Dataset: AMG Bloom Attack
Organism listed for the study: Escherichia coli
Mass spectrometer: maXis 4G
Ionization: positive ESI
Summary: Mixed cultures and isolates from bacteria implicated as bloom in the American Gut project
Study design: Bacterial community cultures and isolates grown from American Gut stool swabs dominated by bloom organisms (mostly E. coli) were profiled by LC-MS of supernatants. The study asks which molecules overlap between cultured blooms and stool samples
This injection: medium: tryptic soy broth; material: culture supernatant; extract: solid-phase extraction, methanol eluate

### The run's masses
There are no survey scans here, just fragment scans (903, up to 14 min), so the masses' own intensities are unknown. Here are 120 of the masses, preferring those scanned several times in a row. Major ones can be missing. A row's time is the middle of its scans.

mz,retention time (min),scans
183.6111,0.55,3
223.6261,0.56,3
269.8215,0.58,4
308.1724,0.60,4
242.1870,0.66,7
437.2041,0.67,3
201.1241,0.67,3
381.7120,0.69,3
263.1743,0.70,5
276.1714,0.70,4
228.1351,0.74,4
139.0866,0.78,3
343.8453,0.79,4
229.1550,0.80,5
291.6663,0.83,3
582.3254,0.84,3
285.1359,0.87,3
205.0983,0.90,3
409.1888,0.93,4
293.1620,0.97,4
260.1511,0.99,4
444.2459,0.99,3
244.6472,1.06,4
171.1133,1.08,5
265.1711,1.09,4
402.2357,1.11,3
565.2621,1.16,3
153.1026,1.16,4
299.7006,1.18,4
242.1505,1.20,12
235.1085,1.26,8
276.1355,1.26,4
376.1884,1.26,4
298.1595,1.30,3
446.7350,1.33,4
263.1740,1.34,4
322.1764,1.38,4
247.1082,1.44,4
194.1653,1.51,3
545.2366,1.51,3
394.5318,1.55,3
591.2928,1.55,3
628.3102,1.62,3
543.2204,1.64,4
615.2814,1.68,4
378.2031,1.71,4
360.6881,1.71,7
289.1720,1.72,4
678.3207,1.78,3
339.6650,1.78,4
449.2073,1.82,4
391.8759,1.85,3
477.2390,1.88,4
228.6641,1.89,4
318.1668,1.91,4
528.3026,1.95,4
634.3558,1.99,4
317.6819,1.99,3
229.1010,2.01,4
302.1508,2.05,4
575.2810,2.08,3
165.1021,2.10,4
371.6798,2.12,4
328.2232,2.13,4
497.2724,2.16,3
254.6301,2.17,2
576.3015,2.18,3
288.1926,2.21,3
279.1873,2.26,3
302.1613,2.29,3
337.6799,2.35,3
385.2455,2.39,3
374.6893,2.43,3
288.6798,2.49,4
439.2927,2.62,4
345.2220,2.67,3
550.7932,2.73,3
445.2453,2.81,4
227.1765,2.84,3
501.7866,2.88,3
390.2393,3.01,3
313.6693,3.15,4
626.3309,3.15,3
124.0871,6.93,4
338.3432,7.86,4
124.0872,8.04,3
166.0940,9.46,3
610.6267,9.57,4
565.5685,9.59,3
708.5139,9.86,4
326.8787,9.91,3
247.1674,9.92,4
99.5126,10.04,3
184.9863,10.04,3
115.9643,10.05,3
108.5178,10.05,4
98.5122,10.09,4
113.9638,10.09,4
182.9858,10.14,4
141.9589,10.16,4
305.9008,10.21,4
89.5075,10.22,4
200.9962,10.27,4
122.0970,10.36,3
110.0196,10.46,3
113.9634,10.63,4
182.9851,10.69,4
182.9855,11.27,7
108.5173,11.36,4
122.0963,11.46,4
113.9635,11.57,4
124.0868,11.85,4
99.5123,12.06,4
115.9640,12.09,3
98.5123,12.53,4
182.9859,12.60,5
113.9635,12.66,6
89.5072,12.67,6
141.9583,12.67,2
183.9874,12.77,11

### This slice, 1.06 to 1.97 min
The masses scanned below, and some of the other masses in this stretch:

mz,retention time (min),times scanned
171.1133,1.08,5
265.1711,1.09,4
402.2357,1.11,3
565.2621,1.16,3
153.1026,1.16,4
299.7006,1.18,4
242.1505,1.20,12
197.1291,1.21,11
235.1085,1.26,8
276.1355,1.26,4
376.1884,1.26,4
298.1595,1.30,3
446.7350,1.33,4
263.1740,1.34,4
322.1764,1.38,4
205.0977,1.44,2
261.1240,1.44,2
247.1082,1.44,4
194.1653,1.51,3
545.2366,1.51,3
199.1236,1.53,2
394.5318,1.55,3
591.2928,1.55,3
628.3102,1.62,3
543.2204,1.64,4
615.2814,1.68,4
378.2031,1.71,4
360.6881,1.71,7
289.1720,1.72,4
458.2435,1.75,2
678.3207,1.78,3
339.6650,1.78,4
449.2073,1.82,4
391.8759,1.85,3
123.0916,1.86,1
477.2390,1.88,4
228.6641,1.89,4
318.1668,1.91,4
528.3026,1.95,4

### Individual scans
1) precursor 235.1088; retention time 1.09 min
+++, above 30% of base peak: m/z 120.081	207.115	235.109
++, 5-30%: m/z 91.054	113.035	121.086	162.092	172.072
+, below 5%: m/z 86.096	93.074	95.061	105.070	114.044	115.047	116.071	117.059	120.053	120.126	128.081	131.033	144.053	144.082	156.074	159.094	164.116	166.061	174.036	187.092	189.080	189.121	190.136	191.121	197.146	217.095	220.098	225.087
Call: Fragments: 217.095 C12H13N2O2+, 162.092 C10H12NO+, 144.082 C10H10N+, 120.081 C8H10N+, 113.035 C4H5N2O2+, 91.054 C7H7+. [M+H]+ of C12H14N2O3; probably CYCLO(-PHE-SER), O=C1NC(Cc2ccccc2)C(=O)NC1CO or a near isomer.

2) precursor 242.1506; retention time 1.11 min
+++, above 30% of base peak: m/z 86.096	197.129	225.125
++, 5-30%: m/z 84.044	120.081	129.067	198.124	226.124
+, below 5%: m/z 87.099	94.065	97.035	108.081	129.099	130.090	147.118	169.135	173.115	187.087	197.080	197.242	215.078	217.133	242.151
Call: Assigned ions: 225.125 C11H17N2O3+, 197.129 C10H17N2O2+. [M+H]+ of C11H19N3O3; a weak lead is CC(C)CC1NC(=O)C(CCC(N)=O)NC1=O or something close to it.

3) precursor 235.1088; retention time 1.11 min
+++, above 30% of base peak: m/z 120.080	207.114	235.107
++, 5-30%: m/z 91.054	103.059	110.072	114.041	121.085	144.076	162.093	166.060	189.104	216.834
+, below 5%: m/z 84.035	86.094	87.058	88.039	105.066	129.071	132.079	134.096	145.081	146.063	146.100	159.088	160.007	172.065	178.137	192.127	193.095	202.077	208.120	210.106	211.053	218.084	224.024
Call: [M+H]+ of C12H14N2O3; probably CYCLO(-PHE-SER), O=C1NC(Cc2ccccc2)C(=O)NC1CO or a near isomer.

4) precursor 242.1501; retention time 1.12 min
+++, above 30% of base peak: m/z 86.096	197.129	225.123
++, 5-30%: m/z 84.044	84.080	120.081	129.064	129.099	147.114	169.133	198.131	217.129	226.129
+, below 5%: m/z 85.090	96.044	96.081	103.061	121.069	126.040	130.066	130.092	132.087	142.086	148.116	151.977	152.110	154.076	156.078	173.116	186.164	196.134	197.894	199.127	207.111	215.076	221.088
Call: Assigned ions: 225.123 C11H17N2O3+, 197.129 C10H17N2O2+, 169.133 C9H17N2O+, 86.096 C5H12N+, 84.080 C5H10N+, 84.044 C4H6NO+. [M+H]+ of C11H19N3O3; a weak lead is CC(C)CC1NC(=O)C(CCC(N)=O)NC1=O or something close to it.

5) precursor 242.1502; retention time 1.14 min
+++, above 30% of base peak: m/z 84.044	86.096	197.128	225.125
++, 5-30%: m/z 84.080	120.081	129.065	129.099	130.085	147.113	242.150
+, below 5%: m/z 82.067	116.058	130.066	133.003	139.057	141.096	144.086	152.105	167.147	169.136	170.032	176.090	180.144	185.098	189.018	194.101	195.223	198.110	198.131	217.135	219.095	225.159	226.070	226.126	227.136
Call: Peaks explained: 197.128 C10H17N2O2+, 129.065 C5H9N2O2+, 86.096 C5H12N+, 84.044 C4H6NO+. [M+H]+ of C11H19N3O3; a weak lead is CC(C)CC1NC(=O)C(CCC(N)=O)NC1=O or something close to it.

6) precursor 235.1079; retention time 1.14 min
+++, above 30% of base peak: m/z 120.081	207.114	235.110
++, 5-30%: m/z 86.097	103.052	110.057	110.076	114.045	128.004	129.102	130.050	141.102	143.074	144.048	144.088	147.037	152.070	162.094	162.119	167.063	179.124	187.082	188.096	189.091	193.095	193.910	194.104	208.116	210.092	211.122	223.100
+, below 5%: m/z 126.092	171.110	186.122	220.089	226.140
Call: Fragments: 207.114 C11H15N2O2+, 193.095 C10H13N2O2+, 120.081 C8H10N+. Ion C12H15N2O3+, likely [M+H]+ of C12H14N2O3; structure open.

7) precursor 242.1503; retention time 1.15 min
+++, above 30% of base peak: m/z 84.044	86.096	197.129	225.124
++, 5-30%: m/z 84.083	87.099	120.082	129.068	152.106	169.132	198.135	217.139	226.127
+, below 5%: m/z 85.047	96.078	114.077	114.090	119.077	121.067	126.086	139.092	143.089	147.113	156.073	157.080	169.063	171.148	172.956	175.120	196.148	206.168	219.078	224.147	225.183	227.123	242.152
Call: Fragment formulas: 225.124 C11H17N2O3+, 197.129 C10H17N2O2+, 86.096 C5H12N+. [M+H]+ of C11H19N3O3; a weak lead is CC(C)CC1NC(=O)C(CCC(N)=O)NC1=O or something close to it. Class: Carboxylic acids and derivatives.

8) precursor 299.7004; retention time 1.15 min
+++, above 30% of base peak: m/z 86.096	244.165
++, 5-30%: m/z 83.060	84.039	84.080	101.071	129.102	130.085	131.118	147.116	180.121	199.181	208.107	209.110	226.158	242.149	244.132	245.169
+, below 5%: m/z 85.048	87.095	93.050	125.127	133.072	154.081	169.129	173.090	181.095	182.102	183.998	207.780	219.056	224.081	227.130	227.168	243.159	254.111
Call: By mass alone: 86.096 C5H12N+, 84.080 C5H10N+. Possible markers: 86.096 (leucine or isoleucine immonium).

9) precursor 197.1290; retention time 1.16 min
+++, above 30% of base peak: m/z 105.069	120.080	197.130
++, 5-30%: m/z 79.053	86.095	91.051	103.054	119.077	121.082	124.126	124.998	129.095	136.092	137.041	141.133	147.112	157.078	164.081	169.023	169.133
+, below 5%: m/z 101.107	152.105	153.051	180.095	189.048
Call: Fragments: 120.080 C8H10N+, 105.069 C8H9+. Best ion formula, uncertain: C10H17N2O2+.

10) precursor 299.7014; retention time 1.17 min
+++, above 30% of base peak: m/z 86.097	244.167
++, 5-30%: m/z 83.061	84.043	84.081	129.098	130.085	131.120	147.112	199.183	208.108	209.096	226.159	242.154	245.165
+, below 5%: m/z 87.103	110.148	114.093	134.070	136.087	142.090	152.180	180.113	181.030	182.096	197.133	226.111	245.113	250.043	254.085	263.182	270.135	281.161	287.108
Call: By mass alone: 86.097 C5H12N+, 84.081 C5H10N+, 83.061 C4H7N2+. Possible markers: 86.097 (leucine or isoleucine immonium).

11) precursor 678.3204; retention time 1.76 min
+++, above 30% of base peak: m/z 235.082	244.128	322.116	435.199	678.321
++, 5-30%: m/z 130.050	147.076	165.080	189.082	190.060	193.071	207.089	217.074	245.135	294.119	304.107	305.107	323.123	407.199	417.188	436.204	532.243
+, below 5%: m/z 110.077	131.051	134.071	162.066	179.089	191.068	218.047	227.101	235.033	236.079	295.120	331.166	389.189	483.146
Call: Assigned ions: 245.135 C8H17N6O3+, 217.074 C15H9N2+, 207.089 C14H11N2+, 147.076 C5H11N2O3+. Best ion formula, uncertain: C29H44N9O10+.

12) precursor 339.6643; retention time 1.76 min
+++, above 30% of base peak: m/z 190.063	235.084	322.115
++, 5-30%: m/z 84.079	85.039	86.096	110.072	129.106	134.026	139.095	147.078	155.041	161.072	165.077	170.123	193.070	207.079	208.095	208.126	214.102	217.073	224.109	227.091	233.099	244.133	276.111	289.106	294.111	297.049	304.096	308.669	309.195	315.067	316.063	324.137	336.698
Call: By mass alone: 86.096 C5H12N+, 85.039 C3H5N2O+, 84.079 C5H10N+. Possible markers: 86.096 (leucine or isoleucine immonium).

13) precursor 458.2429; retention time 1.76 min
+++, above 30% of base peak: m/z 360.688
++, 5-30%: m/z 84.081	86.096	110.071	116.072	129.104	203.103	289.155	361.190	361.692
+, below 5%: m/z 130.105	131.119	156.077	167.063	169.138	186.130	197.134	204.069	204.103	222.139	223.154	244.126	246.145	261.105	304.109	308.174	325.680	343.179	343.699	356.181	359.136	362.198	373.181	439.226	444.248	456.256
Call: By mass alone: 116.072 C5H10NO2+, 86.096 C5H12N+, 84.081 C5H10N+. Possible markers: 86.096 (leucine or isoleucine immonium).

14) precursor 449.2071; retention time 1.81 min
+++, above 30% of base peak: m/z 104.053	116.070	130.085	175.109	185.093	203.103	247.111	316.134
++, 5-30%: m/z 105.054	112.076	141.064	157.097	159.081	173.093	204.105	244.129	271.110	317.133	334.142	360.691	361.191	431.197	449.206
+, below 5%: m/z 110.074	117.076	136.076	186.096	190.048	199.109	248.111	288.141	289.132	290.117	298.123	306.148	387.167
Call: Peaks explained: 247.111 C10H19N2O3S+, 104.053 C4H10NS+. [M+H]+ of C18H32N4O7S; probably CSCCC(NC(=O)C(NC(=O)C(N)C(C)O)C(C)O)C(=O)N1CCCC1C(=O)O or a near isomer.

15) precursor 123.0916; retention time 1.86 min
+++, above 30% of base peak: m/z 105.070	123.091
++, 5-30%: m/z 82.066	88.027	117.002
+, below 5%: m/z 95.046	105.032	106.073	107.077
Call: The ion is C7H11N2+. This scan alone may not settle the call.

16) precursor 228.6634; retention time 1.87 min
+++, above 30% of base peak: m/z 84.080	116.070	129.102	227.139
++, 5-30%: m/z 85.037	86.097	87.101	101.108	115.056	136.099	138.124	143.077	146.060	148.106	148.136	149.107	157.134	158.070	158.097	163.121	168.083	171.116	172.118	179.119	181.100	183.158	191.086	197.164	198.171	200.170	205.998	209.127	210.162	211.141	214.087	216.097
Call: Unassigned.

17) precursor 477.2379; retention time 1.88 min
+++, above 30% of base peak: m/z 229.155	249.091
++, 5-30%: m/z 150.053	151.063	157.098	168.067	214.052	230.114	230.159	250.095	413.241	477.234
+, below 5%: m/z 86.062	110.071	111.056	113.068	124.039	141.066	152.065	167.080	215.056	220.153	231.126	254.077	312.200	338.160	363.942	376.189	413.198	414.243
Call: Assigned product ions: 230.114 C9H16N3O4+, 229.155 C11H21N2O3+, 214.052 C9H12NO3S+, 157.098 C7H13N2O2+. Ion C20H37N4O7S+, likely [M+H]+ of C20H36N4O7S; structure open. Class: Polypeptides.
Ranked candidates for C20H36N4O7S [M+H]+: CCC(C)C(NC(=O)C1CCCN1C(=O)C(CCS(C)=O)NC(=O)C(N)C(C)O)C(=O)O (in silico) (0.08); CC(C)CC(NC(=O)C1CCCN1C(=O)C(CCS(C)=O)NC(=O)C(N)C(C)O)C(=O)O (in silico) (0.03); other (0.89)

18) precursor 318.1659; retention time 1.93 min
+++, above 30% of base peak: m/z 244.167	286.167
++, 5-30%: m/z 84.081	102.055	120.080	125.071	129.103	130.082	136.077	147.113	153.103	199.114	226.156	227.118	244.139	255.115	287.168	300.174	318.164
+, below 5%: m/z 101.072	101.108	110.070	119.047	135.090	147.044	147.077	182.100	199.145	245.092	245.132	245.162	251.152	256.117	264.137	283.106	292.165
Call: The ion is C13H24N3O6+. Possibly formed in the source. Much of the strong signal is not assigned to this ion.

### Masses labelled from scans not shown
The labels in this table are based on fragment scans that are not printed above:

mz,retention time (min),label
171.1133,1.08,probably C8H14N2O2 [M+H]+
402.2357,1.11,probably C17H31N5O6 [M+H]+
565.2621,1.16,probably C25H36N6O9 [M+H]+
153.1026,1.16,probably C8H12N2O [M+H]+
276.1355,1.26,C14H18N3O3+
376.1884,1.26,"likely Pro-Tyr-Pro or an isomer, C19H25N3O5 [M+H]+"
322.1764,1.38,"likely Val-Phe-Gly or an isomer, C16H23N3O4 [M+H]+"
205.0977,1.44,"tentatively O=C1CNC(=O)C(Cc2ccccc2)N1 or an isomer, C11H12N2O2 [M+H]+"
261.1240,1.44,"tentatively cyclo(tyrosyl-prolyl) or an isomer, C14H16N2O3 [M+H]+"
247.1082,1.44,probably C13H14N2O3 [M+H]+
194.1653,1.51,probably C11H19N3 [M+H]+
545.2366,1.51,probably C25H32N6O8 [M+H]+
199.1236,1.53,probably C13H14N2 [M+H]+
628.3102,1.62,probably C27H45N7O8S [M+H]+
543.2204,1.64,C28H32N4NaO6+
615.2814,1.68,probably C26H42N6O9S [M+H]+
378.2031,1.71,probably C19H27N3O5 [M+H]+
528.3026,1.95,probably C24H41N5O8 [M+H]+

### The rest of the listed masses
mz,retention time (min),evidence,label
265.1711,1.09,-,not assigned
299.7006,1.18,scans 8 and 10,not assigned
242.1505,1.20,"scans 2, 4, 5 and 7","tentatively CC(C)CC1NC(=O)C(CCC(N)=O)NC1=O or an isomer, C11H19N3O3 [M+H]+"
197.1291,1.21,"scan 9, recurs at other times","tentatively C10H17N2O2+ (perhaps background, or a peak's tail)"
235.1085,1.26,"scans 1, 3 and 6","likely CYCLO(-PHE-SER) or an isomer, C12H14N2O3 [M+H]+"
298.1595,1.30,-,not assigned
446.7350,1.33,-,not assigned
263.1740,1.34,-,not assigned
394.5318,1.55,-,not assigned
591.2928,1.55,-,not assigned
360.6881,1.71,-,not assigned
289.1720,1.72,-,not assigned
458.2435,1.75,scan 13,not assigned
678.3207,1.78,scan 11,tentatively C29H44N9O10+
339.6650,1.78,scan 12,not assigned
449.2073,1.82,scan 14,"likely CSCCC(NC(=O)C(NC(=O)C(N)C(C)O)C(C)O)C(=O)N1CCCC1C(=O)O or an isomer, C18H32N4O7S [M+H]+"
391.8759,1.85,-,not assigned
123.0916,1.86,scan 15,probably C7H11N2+
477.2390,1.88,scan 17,probably C20H36N4O7S [M+H]+
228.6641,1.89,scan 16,not assigned
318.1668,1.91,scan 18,probably C13H24N3O6+ (the spectrum may be mixed)